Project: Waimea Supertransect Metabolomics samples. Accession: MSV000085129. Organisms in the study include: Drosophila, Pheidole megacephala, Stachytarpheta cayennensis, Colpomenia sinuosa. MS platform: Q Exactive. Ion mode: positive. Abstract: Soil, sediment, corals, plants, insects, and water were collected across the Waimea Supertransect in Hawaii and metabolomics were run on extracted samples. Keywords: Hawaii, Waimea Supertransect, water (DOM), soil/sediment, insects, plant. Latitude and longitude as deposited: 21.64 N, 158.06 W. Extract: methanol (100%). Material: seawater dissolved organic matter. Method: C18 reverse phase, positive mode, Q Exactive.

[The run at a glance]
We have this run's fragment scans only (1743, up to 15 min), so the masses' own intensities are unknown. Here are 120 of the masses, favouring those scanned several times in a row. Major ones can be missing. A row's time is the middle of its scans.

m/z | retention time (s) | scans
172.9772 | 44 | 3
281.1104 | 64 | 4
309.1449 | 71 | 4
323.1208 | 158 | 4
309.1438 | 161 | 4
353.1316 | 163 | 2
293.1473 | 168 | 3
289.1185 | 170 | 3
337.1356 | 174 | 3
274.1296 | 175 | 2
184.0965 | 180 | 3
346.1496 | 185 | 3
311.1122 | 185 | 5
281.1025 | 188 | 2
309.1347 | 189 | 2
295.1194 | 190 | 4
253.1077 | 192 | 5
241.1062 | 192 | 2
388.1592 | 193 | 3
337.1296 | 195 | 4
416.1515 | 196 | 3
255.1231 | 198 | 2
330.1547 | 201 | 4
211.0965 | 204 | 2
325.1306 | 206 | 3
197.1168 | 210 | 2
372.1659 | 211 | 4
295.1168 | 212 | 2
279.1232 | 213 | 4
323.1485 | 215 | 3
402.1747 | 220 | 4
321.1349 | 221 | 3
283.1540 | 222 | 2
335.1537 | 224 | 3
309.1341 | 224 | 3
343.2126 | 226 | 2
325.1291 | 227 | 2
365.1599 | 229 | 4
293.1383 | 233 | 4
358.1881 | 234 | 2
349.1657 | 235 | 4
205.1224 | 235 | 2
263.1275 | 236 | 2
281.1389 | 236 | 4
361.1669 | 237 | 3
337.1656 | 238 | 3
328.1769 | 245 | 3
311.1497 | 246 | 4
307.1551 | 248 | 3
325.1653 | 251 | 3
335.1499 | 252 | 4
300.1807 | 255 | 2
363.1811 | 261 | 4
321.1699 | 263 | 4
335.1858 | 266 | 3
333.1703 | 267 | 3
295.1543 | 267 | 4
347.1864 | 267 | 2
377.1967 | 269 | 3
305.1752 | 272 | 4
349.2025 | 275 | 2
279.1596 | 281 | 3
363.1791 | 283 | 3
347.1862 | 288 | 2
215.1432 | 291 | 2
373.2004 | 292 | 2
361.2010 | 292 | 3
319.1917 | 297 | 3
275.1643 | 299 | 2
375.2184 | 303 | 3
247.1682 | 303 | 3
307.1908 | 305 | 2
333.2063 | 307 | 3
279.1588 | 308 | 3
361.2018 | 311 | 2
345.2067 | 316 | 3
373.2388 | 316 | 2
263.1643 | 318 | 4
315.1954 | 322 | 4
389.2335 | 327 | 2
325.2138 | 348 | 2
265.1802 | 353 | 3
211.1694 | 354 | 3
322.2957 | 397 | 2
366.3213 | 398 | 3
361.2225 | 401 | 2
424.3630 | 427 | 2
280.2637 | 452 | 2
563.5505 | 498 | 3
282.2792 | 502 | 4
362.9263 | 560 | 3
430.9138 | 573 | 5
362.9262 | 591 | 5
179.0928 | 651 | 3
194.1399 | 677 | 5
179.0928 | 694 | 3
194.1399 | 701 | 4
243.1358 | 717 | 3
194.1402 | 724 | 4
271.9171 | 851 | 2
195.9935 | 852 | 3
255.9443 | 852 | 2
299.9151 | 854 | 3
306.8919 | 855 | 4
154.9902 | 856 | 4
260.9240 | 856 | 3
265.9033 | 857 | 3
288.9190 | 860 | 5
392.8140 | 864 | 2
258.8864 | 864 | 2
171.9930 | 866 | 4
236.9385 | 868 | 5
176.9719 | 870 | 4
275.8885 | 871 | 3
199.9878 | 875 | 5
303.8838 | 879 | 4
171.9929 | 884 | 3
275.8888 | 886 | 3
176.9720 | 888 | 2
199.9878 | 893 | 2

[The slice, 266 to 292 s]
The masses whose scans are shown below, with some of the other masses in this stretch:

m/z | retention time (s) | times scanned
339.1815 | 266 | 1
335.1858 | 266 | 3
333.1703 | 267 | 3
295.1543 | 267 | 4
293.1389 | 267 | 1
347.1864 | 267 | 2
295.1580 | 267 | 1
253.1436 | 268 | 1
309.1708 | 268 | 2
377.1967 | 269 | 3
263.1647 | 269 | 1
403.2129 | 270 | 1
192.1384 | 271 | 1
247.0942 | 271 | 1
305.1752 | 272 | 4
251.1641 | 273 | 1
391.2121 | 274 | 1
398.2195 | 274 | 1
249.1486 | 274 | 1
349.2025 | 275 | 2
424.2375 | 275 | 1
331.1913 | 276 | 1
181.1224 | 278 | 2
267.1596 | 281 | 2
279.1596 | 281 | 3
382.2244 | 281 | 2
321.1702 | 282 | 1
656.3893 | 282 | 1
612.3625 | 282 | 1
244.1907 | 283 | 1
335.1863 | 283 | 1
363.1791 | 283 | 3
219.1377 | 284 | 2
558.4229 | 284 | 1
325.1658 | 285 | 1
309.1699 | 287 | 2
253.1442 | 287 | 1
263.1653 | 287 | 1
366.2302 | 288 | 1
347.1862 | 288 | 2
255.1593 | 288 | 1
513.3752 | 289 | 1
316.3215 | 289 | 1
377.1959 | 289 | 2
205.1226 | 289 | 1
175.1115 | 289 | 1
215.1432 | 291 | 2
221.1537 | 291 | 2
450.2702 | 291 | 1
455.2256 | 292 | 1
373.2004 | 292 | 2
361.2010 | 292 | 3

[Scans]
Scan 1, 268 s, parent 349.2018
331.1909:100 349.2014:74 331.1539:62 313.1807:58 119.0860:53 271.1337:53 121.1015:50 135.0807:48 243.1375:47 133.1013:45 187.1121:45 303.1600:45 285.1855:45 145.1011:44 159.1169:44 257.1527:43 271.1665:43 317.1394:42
Fragments: 331.1909 C20H27O4+, 313.1807 C20H25O3+, 271.1337 C17H19O3+, 119.0860 C9H11+. Ion formula probably C20H29O5+.

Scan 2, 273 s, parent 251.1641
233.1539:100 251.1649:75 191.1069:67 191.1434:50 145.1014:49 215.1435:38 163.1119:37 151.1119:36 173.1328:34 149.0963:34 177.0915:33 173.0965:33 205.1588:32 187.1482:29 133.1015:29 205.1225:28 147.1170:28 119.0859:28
Peaks explained: 233.1539 C15H21O2+, 191.1434 C13H19O+, 191.1069 C12H15O2+. Ion formula C15H23O3+; adduct and structure open.

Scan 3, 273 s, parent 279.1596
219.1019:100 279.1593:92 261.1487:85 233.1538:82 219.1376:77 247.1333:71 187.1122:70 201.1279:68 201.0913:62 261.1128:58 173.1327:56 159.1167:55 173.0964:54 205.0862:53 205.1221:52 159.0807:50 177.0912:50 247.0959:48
Fragments: 261.1487 C16H21O3+, 219.1019 C13H15O3+. Ion formula C16H23O4+; adduct and structure open.

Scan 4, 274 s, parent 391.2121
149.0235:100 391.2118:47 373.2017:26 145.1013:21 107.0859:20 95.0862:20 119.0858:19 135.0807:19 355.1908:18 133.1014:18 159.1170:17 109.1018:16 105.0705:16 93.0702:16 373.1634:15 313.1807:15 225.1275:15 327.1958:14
Fragment formulas: 373.2017 C22H29O5+, 149.0235 C8H5O3+, 145.1013 C11H13+, 107.0859 C8H11+. Likely formula C22H30O6 ([M+H]+, ion C22H31O6+).

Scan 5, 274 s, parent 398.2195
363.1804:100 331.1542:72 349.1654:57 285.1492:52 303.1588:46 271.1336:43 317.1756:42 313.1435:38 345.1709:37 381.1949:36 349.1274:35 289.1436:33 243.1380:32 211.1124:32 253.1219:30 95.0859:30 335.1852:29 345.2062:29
Assigned ions: 363.1804 C20H27O6+, 331.1542 C19H23O5+. Likely formula C20H28O7 ([M+NH4]+, ion C20H32NO7+).

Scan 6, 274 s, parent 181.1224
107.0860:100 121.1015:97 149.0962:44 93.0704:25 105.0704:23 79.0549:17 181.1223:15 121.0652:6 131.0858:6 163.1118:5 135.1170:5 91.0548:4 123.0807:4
Fragment formulas: 149.0962 C10H13O+, 121.1015 C9H13+, 107.0860 C8H11+, 93.0704 C7H9+. Ion formula C11H17O2+; adduct and structure open.

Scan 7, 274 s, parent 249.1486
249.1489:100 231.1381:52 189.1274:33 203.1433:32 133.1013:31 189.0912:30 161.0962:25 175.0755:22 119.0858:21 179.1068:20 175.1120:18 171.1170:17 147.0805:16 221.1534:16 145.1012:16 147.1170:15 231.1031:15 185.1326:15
Assigned ions: 231.1381 C15H19O2+, 203.1433 C14H19O+, 189.1274 C13H17O+, 189.0912 C12H13O2+, 161.0962 C11H13O+, 133.1013 C10H13+. Ion formula C15H21O3+; adduct and structure open. Class: Prenol lipids.

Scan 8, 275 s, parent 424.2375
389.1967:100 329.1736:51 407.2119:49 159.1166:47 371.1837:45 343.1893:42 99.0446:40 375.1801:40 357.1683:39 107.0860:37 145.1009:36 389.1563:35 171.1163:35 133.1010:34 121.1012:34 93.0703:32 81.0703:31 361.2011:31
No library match. No confident formula. Precursor loses NH3 to 407.2119. Small ions: 133.1010 C10H13+, 121.1012 C9H13+, 107.0860 C8H11+, 93.0703 C7H9+, 81.0703 C6H9+.

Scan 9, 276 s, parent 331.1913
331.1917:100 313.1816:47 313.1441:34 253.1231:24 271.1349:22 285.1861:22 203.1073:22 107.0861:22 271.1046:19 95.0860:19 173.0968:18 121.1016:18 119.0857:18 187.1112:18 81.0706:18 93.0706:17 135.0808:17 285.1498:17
Peaks explained: 313.1816 C20H25O3+, 285.1861 C19H25O2+, 271.1349 C17H19O3+, 253.1231 C17H17O2+, 203.1073 C13H15O2+, 107.0861 C8H11+. Ion formula C20H27O4+; adduct and structure open.

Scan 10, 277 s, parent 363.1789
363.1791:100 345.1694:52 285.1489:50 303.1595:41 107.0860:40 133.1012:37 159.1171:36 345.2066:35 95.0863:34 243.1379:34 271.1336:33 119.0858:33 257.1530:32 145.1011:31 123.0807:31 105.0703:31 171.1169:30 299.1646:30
Likely formula C20H26O6 ([M+H]+, ion C20H27O6+).

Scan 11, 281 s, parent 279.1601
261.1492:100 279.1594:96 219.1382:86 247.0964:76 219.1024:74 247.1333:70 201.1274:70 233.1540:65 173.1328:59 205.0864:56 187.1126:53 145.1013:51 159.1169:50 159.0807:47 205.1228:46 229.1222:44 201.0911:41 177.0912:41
Assigned product ions: 261.1492 C16H21O3+, 247.1333 C15H19O3+, 233.1540 C15H21O2+, 219.1382 C14H19O2+, 219.1024 C13H15O3+, 201.1274 C14H17O+. Ion formula C16H23O4+; adduct and structure open.

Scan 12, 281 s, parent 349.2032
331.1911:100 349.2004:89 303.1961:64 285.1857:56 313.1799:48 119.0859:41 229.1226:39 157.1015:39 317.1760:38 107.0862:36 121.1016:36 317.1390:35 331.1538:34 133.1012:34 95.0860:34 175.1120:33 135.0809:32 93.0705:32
Likely formula C20H28O5 ([M+H]+, ion C20H29O5+). A better scan would help confirm this.

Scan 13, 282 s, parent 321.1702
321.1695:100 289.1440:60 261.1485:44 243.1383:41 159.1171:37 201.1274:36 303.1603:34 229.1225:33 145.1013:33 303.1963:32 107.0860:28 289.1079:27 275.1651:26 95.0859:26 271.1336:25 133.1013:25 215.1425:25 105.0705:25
Fragment formulas: 289.1440 C17H21O4+, 261.1485 C16H21O3+, 243.1383 C16H19O2+, 159.1171 C12H15+. Ion formula C18H25O5+; adduct and structure open.

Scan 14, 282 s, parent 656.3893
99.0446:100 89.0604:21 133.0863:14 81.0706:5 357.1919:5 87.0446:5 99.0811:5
Likely formula C30H54O14 ([M+NH4]+, ion C30H58NO14+). A better scan would help confirm this.

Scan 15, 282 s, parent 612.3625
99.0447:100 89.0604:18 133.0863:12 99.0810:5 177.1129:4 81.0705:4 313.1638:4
Peaks explained: 133.0863 C6H13O3+, 99.0810 C6H11O+, 99.0447 C5H7O2+, 89.0604 C4H9O2+. Likely formula C28H50O13 ([M+NH4]+, ion C28H54NO13+).

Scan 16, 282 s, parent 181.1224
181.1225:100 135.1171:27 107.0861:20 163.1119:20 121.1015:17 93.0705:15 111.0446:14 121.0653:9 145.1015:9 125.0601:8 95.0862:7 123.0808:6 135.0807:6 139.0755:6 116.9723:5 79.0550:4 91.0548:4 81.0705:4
The precursor loses H2O (water) to 163.1119, CH2O2 (formic acid (or H2O + CO)) to 135.1171, C3H6O2 (methyl acetate or propionic acid) to 107.0861. Formula C11H16O2, ion [M+H]+. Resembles Dihydroactinidiolide (CC1(C)CCCC2(C)OC(=O)C=C12) but not peak for peak; possibly an isomer.

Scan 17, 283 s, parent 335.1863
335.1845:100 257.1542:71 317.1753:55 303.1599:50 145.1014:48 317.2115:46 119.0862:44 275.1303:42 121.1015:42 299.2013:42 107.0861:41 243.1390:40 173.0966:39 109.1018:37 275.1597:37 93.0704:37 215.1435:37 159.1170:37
Fragment formulas: 317.1753 C19H25O4+, 303.1599 C18H23O4+, 257.1542 C17H21O2+. Ion formula C19H27O5+; adduct and structure open.

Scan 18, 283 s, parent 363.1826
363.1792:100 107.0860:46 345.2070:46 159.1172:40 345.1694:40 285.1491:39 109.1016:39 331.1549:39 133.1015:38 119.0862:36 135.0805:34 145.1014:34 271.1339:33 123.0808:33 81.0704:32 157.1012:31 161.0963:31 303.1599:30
Assigned product ions: 159.1172 C12H15+, 107.0860 C8H11+. Ion formula C20H27O6+; adduct and structure open.

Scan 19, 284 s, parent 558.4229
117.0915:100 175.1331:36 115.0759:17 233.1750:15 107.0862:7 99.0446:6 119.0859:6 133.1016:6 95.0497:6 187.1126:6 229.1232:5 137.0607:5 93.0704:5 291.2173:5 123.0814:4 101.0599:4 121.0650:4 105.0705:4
Peaks explained: 175.1331 C9H19O3+, 117.0915 C6H13O2+, 115.0759 C6H11O2+. [M+NH4]+ of C27H56O10; best candidate, uncertain: PPG (9), CC(O)COC(C)COC(C)COC(C)COC(C)COC(C)COC(C)COC(C)COC(C)CO.
Chance of each structure for C27H56O10 [M+NH4]+: PPG (9), CC(O)COC(C)COC(C)COC(C)COC(C)COC(C)COC(C)COC(C)COC(C)CO: 52% | other: 48%

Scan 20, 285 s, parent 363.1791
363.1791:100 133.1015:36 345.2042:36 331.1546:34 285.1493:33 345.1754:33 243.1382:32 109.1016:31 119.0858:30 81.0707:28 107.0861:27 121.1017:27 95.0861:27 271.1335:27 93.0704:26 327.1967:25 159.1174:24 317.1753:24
Assigned ions: 331.1546 C19H23O5+, 133.1015 C10H13+. Likely formula C20H26O6 ([M+H]+, ion C20H27O6+).

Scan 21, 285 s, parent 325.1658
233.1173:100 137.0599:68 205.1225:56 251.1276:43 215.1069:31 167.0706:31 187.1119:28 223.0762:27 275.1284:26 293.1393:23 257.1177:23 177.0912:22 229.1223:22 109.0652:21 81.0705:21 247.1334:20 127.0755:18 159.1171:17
Fragment formulas: 233.1173 C14H17O3+, 205.1225 C13H17O2+, 137.0599 C8H9O2+. Likely formula C17H24O6 ([M+H]+, ion C17H25O6+).

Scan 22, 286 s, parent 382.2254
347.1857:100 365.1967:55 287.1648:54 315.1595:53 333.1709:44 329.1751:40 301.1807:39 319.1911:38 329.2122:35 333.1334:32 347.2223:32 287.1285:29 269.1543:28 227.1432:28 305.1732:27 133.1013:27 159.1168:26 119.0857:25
Likely formula C20H28O6 ([M+NH4]+, ion C20H32NO6+).

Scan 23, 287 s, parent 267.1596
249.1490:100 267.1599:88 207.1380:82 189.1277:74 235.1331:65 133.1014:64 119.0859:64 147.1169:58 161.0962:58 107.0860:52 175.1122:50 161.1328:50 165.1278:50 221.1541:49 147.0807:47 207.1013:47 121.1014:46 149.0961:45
Assigned ions: 249.1490 C15H21O3+, 207.1380 C13H19O2+, 189.1277 C13H17O+. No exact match. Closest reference: artemisinin, CC1CCC2C(C)C(=O)OC3OC4(C)CCC1C32OO4 ([M+H-H2O]+ 265.1434), shifted by +2.0157 (+H2). That gives C15H23O4+. The formula is firmer than the structure.

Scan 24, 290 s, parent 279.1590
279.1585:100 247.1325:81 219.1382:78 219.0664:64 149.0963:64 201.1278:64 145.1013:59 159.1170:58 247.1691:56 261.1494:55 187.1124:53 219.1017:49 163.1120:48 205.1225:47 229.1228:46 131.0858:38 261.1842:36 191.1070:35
Fragment formulas: 247.1325 C15H19O3+, 219.1382 C14H19O2+, 149.0963 C10H13O+. Ion formula C16H23O4+; adduct and structure open.

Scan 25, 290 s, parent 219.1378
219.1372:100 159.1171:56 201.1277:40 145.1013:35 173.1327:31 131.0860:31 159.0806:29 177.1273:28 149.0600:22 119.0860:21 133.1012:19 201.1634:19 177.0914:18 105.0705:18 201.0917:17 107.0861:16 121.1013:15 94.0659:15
Fragment formulas: 201.1277 C14H17O+, 173.1327 C13H17+, 159.1171 C12H15+, 145.1013 C11H13+. Ion formula C14H19O2+; adduct and structure open.

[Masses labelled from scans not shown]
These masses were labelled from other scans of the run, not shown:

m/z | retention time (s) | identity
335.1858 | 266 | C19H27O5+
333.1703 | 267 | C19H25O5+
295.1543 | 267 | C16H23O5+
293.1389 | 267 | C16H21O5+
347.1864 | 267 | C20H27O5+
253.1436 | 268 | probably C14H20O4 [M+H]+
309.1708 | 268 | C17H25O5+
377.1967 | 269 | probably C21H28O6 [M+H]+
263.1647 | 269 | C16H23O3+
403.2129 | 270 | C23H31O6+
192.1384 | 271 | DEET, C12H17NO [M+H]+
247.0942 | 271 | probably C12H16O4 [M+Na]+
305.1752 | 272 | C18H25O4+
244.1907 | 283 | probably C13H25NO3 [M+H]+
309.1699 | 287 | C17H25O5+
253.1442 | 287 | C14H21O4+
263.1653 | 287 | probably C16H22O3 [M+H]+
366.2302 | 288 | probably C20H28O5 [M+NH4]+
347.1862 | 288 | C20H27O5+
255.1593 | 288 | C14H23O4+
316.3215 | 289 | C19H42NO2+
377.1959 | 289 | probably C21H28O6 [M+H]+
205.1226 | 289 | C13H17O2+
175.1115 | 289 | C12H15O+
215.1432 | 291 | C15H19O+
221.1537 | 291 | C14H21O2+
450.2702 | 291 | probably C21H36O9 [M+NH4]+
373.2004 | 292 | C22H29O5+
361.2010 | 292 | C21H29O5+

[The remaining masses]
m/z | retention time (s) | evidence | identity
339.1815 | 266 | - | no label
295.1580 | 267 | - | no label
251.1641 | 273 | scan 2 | C15H23O3+
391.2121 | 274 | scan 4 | probably C22H30O6 [M+H]+
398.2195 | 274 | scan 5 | probably C20H28O7 [M+NH4]+
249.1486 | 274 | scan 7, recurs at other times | C15H21O3+ (perhaps background, or a peak's tail)
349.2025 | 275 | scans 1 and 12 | probably C20H28O5 [M+H]+
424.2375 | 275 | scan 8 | no label
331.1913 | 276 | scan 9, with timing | probably [M+H-H2O]+ of the molecule that gives 349.2025 (C20H28O5)
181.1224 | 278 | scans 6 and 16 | tentatively Dihydroactinidiolide or an isomer, C11H16O2 [M+H]+
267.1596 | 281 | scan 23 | C15H23O4+
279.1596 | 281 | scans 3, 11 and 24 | C16H23O4+
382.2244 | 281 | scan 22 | probably C20H28O6 [M+NH4]+
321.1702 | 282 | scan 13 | C18H25O5+
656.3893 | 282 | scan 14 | probably C30H54O14 [M+NH4]+
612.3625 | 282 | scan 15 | probably C28H50O13 [M+NH4]+
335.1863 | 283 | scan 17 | C19H27O5+
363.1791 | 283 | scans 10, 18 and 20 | probably C20H26O6 [M+H]+
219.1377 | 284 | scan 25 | C14H19O2+
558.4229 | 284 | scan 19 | tentatively PPG (9), C27H56O10 [M+NH4]+, usually a lab contaminant
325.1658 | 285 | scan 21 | probably C17H24O6 [M+H]+
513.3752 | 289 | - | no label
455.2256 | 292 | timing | probably [M+Na]+ of the molecule that gives 450.2702 (C21H36O9)

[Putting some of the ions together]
- At 275 s, 2 masses probably come from one molecule, C20H28O5: 349.2025 [M+H]+ and 331.1913 [M+H-H2O]+.
- At 291 s, 2 masses probably come from one molecule, C21H36O9: 450.2702 [M+NH4]+ and 455.2256 [M+Na]+.